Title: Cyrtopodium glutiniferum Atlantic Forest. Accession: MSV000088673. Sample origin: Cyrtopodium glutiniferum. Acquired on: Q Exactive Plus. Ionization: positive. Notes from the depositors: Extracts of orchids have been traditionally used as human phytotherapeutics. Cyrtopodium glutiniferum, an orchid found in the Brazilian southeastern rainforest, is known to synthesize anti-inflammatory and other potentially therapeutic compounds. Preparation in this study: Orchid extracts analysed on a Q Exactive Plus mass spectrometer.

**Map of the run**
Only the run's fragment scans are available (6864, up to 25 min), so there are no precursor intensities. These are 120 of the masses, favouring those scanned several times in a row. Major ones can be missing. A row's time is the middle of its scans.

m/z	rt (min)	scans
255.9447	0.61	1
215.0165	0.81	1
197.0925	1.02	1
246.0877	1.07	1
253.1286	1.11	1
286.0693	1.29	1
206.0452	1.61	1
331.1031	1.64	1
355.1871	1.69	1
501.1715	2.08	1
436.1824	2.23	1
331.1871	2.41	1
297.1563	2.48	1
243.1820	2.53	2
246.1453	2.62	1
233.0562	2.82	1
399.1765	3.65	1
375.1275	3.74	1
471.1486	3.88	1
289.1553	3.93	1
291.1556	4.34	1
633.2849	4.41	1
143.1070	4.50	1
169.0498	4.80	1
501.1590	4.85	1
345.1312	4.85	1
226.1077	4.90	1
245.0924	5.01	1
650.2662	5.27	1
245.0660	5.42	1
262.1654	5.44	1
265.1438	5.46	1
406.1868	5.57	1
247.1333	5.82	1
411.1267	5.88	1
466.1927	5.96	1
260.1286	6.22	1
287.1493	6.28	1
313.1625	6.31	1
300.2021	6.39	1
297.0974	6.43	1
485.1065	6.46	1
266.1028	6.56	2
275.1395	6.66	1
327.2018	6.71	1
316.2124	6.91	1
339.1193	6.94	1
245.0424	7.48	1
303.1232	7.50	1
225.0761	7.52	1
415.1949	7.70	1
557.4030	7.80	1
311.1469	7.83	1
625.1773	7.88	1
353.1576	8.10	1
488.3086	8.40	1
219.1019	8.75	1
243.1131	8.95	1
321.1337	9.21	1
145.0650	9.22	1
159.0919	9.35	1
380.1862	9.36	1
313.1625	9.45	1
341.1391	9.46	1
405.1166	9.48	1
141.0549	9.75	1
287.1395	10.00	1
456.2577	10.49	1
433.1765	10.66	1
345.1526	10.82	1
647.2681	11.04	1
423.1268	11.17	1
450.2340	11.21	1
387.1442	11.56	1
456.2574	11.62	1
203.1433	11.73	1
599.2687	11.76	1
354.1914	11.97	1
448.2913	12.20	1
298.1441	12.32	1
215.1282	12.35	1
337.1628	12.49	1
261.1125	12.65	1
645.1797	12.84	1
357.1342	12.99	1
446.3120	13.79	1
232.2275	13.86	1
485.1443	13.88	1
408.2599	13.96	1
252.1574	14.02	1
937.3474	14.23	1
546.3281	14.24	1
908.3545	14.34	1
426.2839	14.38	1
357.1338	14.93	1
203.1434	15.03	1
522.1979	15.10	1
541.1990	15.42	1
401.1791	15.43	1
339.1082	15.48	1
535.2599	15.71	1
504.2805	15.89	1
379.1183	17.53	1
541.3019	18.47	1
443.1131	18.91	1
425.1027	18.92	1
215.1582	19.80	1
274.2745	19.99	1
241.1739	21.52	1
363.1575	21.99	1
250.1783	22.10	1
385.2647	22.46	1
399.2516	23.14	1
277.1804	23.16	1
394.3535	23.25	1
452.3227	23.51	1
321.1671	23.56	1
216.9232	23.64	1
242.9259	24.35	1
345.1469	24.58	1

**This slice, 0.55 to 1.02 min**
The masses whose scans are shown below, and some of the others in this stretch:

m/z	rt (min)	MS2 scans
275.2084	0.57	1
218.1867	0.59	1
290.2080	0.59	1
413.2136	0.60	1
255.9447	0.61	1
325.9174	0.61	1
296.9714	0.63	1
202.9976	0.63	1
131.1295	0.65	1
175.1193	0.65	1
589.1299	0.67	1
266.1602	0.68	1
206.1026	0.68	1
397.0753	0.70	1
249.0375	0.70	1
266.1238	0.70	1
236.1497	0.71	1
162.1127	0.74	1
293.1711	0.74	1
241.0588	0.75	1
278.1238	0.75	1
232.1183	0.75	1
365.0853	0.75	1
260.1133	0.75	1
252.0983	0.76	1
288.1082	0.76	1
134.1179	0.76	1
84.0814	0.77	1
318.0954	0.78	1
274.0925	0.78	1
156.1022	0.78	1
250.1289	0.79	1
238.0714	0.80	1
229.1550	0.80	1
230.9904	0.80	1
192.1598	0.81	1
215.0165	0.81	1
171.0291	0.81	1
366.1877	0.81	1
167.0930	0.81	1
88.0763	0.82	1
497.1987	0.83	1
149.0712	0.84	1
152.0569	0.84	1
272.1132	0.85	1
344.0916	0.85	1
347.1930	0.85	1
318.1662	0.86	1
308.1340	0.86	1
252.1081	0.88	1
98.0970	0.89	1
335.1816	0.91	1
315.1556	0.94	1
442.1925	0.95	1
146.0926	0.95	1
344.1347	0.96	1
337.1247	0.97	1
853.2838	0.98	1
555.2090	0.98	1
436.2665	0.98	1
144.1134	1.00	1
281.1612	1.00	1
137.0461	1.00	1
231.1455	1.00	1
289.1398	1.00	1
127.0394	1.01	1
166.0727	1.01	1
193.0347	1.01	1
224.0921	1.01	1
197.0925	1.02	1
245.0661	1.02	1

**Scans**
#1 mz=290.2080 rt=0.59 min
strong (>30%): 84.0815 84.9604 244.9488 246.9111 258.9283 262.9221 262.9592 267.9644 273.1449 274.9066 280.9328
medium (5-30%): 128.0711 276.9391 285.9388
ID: By mass alone: 128.0711 C6H10NO2+, 84.0815 C5H10N+. Possible markers: 84.0815 (lysine or pipecolate immonium).

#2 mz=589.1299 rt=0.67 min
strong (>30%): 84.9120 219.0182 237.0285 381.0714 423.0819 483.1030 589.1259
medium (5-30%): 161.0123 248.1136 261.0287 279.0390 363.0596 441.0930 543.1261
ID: Precursor loses CH2O2 to 543.1261.

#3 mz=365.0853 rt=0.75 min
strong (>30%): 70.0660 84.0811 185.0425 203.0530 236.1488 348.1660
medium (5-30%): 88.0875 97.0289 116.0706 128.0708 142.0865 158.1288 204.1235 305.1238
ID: By mass alone: 128.0708 C6H10NO2+, 97.0289 C5H5O2+, 88.0875 C3H10N3+, 84.0811 C5H10N+. Possible markers: 84.0811 (lysine or pipecolate immonium).

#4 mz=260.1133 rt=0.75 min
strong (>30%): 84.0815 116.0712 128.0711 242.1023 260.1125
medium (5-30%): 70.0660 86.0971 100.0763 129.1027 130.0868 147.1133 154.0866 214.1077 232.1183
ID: Precursor loses CO to 232.1183, CH2O2 to 214.1077, C5H8O4 to 128.0711, C6H8O6 to 84.0815. By mass alone: 130.0868 C6H12NO2+, 129.1027 C6H13N2O+, 128.0711 C6H10NO2+, 116.0712 C5H10NO2+, 100.0763 C5H10NO+, 86.0971 C5H12N+, 84.0815 C5H10N+, 70.0660 C4H8N+. Possible markers: 86.0971 (leucine or isoleucine immonium), 84.0815 (lysine or pipecolate immonium), 70.0660 (proline immonium).

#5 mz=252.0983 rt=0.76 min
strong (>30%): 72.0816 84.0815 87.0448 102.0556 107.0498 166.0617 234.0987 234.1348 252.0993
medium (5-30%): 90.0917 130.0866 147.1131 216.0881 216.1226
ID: Precursor loses HCl to 216.1226. By mass alone: 166.0617 C7H8N3O2+, 130.0866 C6H12NO2+, 107.0498 C7H7O+, 102.0556 C4H8NO2+, 90.0917 C4H12NO+, 87.0448 C4H7O2+, 84.0815 C5H10N+, 72.0816 C4H10N+. Possible markers: 84.0815 (lysine or pipecolate immonium).

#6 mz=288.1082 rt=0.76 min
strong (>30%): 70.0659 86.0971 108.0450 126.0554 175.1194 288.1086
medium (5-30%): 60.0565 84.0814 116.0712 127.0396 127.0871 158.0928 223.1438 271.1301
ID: C12H18NO7+; most likely C12H17NO7 as [M+H]+. No structure assigned.
Annotated peaks:
  70.0659: C4H8N+
  84.0814: C5H10N+
  86.0971: C5H12N+
  108.0450: C6H6NO+
  116.0712: C5H10NO2+
  126.0554: C6H8NO2+
  127.0396: C6H7O3+
  288.1086: C12H18NO7+ (precursor)

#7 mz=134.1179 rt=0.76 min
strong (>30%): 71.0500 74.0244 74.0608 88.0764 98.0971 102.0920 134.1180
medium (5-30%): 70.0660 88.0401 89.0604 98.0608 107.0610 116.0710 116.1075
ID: C6H16NO2+; most likely C6H15NO2 as [M+H]+. No structure assigned.
Annotated peaks:
  70.0660: C4H8N+
  71.0500: C4H7O+
  74.0608: C3H8NO+ (C3H8O lost)
  88.0764: C4H10NO+ (C2H6O lost)
  89.0604: C4H9O2+ (C2H7N lost)
  98.0971: C6H12N+ (2 H2O lost)
  102.0920: C5H12NO+ (CH4O lost)
  116.1075: C6H14NO+ (H2O lost)
  134.1180: C6H16NO2+ (precursor)
Candidates for C6H15NO2 [M+H]+, with the chance of each:
  9% 2-(propylamino)propane-1,1-diol, CCCNC(C)C(O)O
  5% CC(C)NC(C)C(O)O (in silico)
  86% not listed

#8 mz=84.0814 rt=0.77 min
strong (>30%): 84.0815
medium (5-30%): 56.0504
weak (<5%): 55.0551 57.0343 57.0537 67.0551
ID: Precursor loses NH3 to 67.0551, C2H4 to 56.0504. By mass alone: 67.0551 C5H7+.

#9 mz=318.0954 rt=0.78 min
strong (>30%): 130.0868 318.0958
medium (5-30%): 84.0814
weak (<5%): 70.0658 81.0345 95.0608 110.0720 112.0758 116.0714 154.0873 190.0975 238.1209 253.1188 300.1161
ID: Tentative formulas, best first: C12H12N7O4+, score 0.65; C14H17NNaO6+, score 0.10. Top candidate: [M+H]+ of C12H11N7O4. Under C12H12N7O4+: peaks explained: 110.0720 C5H8N3+, 95.0608 C5H7N2+, 81.0345 C5H5O+, 70.0658 C4H8N+.

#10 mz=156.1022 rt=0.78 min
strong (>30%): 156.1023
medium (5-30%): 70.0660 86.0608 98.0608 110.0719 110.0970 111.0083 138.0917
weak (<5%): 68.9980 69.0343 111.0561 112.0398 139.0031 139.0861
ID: C8H14NO2+; most likely C8H13NO2 as [M+H]+. No structure assigned.
Annotated peaks:
  68.9980: C3HO2+ (C5H13N lost)
  69.0343: C4H5O+ (C4H9NO lost)
  70.0660: C4H8N+ (C4H6O2 lost)
  86.0608: C4H8NO+ (C4H6O lost)
  98.0608: C5H8NO+ (C3H6O lost)
  110.0970: C7H12N+ (CH2O2 lost)
  112.0398: C5H6NO2+ (C3H8 lost)
  138.0917: C8H12NO+ (H2O lost)
  156.1023: C8H14NO2+ (precursor)

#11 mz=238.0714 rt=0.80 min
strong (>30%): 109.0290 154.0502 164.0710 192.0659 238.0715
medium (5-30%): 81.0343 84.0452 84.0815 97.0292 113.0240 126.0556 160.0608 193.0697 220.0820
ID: C11H12NO5+; most likely C11H11NO5 as [M+H]+. No structure assigned. Likely class: Carboxylic acids and derivatives.
Annotated peaks:
  81.0343: C5H5O+
  84.0452: C4H6NO+
  97.0292: C5H5O2+
  109.0290: C6H5O2+
  113.0240: C5H5O3+
  126.0556: C6H8NO2+
  154.0502: C7H8NO3+ (C4H4O2 lost)
  164.0710: C9H10NO2+ (C2H2O3 lost)
  192.0659: C10H10NO3+ (CH2O2 lost)
  238.0715: C11H12NO5+ (precursor)
Candidates for C11H11NO5 [M+H]+, with the chance of each:
  38% O=C(CN1C(=O)CCC1C(=O)O)c1ccco1
  62% not listed

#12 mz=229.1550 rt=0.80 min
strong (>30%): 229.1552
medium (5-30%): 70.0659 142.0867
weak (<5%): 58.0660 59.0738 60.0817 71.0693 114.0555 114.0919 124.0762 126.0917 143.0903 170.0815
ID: Likely Tmap, CC(C(=O)N1CCCC1C(=O)[O-])[N+](C)(C)C (C11H21N2O3, [M]+). Likely class: Carboxylic acids and derivatives.
Annotated peaks:
  58.0660: C3H8N+
  60.0817: C3H10N+ protonated trimethylamine
  70.0659: C4H8N+ pyrrolinium (proline/pyrrolidine immonium)
  114.0555: C5H8NO2+
  124.0762: C7H10NO+
  142.0867: C7H12NO2+ (C4H9NO lost)
  170.0815: C8H12NO3+ (C3H9N lost)
  229.1552: C11H21N2O3+ (precursor)
Candidates for C11H20N2O3 [M]+, with the chance of each:
  71% Tmap, CC(C(=O)N1CCCC1C(=O)[O-])[N+](C)(C)C
  29% not listed

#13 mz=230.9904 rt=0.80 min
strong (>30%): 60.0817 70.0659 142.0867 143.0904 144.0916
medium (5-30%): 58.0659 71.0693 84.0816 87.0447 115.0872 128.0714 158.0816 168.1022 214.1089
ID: Unassigned.

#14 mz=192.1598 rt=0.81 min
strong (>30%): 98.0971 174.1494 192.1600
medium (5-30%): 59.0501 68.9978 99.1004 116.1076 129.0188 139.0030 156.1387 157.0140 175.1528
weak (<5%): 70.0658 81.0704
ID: Tentative: Triisopropanolamine (C9H21NO3, [M+H]+), CC(O)CN(CC(C)O)CC(C)O, or a close isomer.
Annotated peaks:
  59.0501: C3H7O+
  81.0704: C6H9+
  98.0971: C6H12N+
  116.1076: C6H14NO+ (C3H8O2 lost)
  156.1387: C9H18NO+ (2 H2O lost)
  174.1494: C9H20NO2+ (H2O lost)
  192.1600: C9H22NO3+ (precursor)

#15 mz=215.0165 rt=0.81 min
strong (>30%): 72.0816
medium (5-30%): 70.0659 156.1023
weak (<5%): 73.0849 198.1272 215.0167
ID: Composition C6H8NaO7+; not identified further. This ion alone may not settle the call. Some main peaks are unassigned, so the spectrum may be mixed.

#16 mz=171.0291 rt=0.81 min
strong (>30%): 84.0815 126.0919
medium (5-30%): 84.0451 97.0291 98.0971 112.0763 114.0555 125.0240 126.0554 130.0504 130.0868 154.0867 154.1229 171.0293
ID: Precursor loses CH2O2 to 125.0240, C2H2O3 to 97.0291. By mass alone: 125.0240 C6H5O3+, 97.0291 C5H5O2+.

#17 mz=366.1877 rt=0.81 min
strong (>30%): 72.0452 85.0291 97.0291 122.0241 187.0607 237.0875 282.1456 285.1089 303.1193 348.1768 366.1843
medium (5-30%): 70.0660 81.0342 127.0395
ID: Ion formula probably C14H28N3O8+.
Annotated peaks:
  70.0660: C4H8N+
  72.0452: C3H6NO+
  81.0342: C5H5O+
  85.0291: C4H5O2+
  97.0291: C5H5O2+
  122.0241: C6H4NO2+
  127.0395: C6H7O3+
  187.0607: C8H11O5+
  237.0875: C11H13N2O4+
  282.1456: C13H20N3O4+
  285.1089: C12H17N2O6+
  303.1193: C12H19N2O7+

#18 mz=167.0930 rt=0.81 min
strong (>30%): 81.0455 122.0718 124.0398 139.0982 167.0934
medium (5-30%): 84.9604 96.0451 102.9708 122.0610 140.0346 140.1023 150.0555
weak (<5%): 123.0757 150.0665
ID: C7H11N4O+; most likely C7H10N4O as [M+H]+. No structure assigned.
Annotated peaks:
  81.0455: C4H5N2+ (C3H6N2O lost)
  96.0451: C5H6NO+ (C2H5N3 lost)
  122.0718: C6H8N3+ (CH3NO lost)
  139.0982: C6H11N4+ (CO lost)
  150.0665: C7H8N3O+ (NH3 lost)
  167.0934: C7H11N4O+ (precursor)
Candidates for C7H10N4O [M+H]+, with the chance of each:
  41% 4-amino-5-formamidomethyl-2-methylpyrimidine, Cc1ncc(CNC=O)c(N)n1
  59% not listed

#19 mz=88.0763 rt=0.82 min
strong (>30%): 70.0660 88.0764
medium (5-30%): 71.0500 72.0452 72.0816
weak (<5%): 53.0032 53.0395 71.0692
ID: Precursor loses NH3 to 71.0500, H2O to 70.0660. By mass alone: 72.0816 C4H10N+, 72.0452 C3H6NO+, 71.0500 C4H7O+, 70.0660 C4H8N+. Possible markers: 70.0660 (proline immonium).

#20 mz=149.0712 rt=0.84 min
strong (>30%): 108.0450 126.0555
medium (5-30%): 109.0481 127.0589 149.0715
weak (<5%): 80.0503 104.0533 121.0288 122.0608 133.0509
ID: Composition C8H9N2O+; not identified further.
Annotated peaks:
  108.0450: C6H6NO+ (C2H3N lost)
  149.0715: C8H9N2O+ (precursor)

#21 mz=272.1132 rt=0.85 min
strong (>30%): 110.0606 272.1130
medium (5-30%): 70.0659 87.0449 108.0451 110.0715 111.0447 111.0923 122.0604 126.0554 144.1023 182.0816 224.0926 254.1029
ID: Composition C12H18NO6+; not identified further.
Annotated peaks:
  70.0659: C4H8N+
  87.0449: C4H7O2+
  108.0451: C6H6NO+
  110.0606: C6H8NO+
  111.0447: C6H7O2+
  122.0604: C7H8NO+
  126.0554: C6H8NO2+
  144.1023: C7H14NO2+
  182.0816: C9H12NO3+ (C3H6O3 lost)
  224.0926: C11H14NO4+ (CH4O2 lost)
  254.1029: C12H16NO5+ (H2O lost)
  272.1130: C12H18NO6+ (precursor)

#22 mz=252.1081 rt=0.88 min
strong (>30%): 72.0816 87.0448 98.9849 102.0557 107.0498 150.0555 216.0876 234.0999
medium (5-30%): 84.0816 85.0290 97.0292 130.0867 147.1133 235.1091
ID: C9H18NO7+; most likely C9H17NO7 as [M+H]+. No structure assigned.
Annotated peaks:
  72.0816: C4H10N+
  84.0816: C5H10N+
  85.0290: C4H5O2+
  87.0448: C4H7O2+
  97.0292: C5H5O2+
  102.0557: C4H8NO2+
  107.0498: C7H7O+
  130.0867: C6H12NO2+
  150.0555: C8H8NO2+
  216.0876: C9H14NO5+ (2 H2O lost)

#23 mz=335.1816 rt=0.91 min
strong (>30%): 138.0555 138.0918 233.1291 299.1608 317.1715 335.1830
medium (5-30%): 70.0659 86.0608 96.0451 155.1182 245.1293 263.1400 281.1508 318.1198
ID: Formula only (level 4): C14H26N2O7, [M+H]+.
Annotated peaks:
  70.0659: C4H8N+
  86.0608: C4H8NO+
  96.0451: C5H6NO+
  138.0555: C7H8NO2+
  138.0918: C8H12NO+
  155.1182: C8H15N2O+
  233.1291: C13H17N2O2+
  245.1293: C14H17N2O2+
  263.1400: C14H19N2O3+
  281.1508: C14H21N2O4+ (3 H2O lost)
  299.1608: C14H23N2O5+ (2 H2O lost)
  317.1715: C14H25N2O6+ (H2O lost)
  335.1830: C14H27N2O7+ (precursor)

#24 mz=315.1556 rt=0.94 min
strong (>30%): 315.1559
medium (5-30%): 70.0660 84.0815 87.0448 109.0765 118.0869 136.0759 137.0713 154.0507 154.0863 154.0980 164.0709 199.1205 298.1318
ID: Composition C14H23N2O6+; not identified further.
Annotated peaks:
  70.0660: C4H8N+
  84.0815: C5H10N+
  87.0448: C4H7O2+
  109.0765: C6H9N2+
  118.0869: C5H12NO2+
  136.0759: C8H10NO+
  137.0713: C7H9N2O+
  154.0507: C7H8NO3+
  154.0863: C8H12NO2+
  164.0709: C9H10NO2+
  315.1559: C14H23N2O6+ (precursor)

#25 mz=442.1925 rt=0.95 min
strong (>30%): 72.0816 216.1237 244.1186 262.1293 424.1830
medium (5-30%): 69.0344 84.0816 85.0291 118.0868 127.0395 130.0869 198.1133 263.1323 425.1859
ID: Composition C17H32NO12+; not identified further.
Annotated peaks:
  69.0344: C4H5O+
  72.0816: C4H10N+
  84.0816: C5H10N+
  85.0291: C4H5O2+
  118.0868: C5H12NO2+
  127.0395: C6H7O3+
  130.0869: C6H12NO2+
  198.1133: C10H16NO3+
  216.1237: C10H18NO4+
  244.1186: C11H18NO5+
  262.1293: C11H20NO6+
  424.1830: C17H30NO11+ (H2O lost)

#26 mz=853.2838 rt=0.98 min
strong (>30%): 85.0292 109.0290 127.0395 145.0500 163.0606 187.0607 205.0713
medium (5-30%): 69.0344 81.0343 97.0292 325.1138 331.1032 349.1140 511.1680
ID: Ion formula probably C32H53O26+.
Annotated peaks:
  69.0344: C4H5O+
  81.0343: C5H5O+
  85.0292: C4H5O2+
  97.0292: C5H5O2+
  109.0290: C6H5O2+
  127.0395: C6H7O3+
  145.0500: C6H9O4+
  163.0606: C6H11O5+
  187.0607: C8H11O5+
  205.0713: C8H13O6+
  325.1138: C12H21O10+
  331.1032: C14H19O9+
  349.1140: C14H21O10+
  511.1680: C20H31O15+

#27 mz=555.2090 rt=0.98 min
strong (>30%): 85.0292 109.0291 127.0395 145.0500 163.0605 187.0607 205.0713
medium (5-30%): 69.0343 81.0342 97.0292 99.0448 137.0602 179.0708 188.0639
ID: Ion formula probably C26H35O13+.
Annotated peaks:
  69.0343: C4H5O+
  81.0342: C5H5O+
  85.0292: C4H5O2+
  97.0292: C5H5O2+
  99.0448: C5H7O2+
  109.0291: C6H5O2+
  127.0395: C6H7O3+
  137.0602: C8H9O2+
  145.0500: C6H9O4+
  163.0605: C6H11O5+
  179.0708: C10H11O3+
  187.0607: C8H11O5+
  205.0713: C8H13O6+

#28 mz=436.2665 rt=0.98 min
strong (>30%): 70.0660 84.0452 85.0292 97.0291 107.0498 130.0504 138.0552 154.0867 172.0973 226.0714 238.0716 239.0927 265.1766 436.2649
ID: By mass alone: 172.0973 C8H14NO3+, 154.0867 C8H12NO2+, 130.0504 C5H8NO3+, 107.0498 C7H7O+, 97.0291 C5H5O2+, 85.0292 C4H5O2+, 84.0452 C4H6NO+, 70.0660 C4H8N+. Possible markers: 84.0452 (glutamate or glutamine fragment), 70.0660 (proline immonium).

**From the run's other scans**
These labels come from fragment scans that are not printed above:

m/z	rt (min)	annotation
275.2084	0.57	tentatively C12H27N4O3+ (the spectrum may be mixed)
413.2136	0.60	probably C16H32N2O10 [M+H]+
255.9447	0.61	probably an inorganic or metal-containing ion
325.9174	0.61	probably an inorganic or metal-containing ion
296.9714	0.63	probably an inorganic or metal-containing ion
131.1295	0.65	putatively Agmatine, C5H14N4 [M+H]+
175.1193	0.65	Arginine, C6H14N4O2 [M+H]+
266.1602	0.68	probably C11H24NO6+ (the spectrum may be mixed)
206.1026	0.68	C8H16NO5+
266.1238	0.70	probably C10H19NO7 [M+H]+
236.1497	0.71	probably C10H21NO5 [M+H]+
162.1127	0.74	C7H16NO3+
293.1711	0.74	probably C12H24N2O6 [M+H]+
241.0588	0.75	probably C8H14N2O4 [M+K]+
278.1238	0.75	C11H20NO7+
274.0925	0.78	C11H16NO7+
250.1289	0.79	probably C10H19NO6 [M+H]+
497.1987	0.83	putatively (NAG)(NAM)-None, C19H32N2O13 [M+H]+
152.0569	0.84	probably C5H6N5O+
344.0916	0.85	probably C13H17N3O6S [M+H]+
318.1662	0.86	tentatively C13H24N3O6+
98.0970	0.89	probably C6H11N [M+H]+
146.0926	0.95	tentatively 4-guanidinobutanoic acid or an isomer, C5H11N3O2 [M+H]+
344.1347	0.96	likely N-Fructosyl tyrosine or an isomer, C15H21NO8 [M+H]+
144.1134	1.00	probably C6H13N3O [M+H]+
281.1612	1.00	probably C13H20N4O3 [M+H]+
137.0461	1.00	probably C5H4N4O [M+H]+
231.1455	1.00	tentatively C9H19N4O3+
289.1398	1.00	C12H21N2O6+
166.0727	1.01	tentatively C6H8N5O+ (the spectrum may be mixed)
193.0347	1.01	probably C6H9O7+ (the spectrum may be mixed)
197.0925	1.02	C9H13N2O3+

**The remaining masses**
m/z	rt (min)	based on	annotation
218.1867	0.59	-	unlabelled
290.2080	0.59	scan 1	unlabelled
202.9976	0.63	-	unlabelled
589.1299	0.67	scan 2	unlabelled
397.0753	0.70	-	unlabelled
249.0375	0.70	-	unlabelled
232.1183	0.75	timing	probably [M+H-H2O]+ of the molecule that gives 250.1289 (C10H19NO6)
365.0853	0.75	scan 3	unlabelled
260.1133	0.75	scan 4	unlabelled
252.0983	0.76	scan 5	unlabelled
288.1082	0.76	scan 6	probably C12H17NO7 [M+H]+
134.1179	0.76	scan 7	probably C6H15NO2 [M+H]+
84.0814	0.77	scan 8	unlabelled
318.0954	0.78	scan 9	unlabelled
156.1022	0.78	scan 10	probably C8H13NO2 [M+H]+
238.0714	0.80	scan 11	probably C11H11NO5 [M+H]+
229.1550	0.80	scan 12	likely Tmap, C11H21N2O3 [M]+
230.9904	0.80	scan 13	unlabelled
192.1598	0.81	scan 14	tentatively Triisopropanolamine or an isomer, C9H21NO3 [M+H]+, usually a lab contaminant
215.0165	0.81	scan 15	probably C6H8NaO7+ (the spectrum may be mixed)
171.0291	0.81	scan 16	unlabelled
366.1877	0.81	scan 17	tentatively C14H28N3O8+
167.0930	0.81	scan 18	probably C7H10N4O [M+H]+
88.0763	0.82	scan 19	unlabelled
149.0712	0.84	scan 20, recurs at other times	C8H9N2O+ (perhaps background, or a peak's tail)
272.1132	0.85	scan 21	C12H18NO6+
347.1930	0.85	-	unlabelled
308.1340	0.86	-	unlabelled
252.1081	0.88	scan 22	probably C9H17NO7 [M+H]+
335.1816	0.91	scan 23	probably C14H26N2O7 [M+H]+
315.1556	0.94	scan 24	C14H23N2O6+
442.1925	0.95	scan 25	C17H32NO12+
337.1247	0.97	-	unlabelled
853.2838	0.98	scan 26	tentatively C32H53O26+
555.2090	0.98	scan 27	tentatively C26H35O13+
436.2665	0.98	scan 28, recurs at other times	unlabelled (perhaps background, or a peak's tail)
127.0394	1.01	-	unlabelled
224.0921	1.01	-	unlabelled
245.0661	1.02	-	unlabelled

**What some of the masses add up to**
- At 0.79 min, 2 masses probably come from one molecule, C10H19NO6: 250.1289 [M+H]+ and 232.1183 [M+H-H2O]+.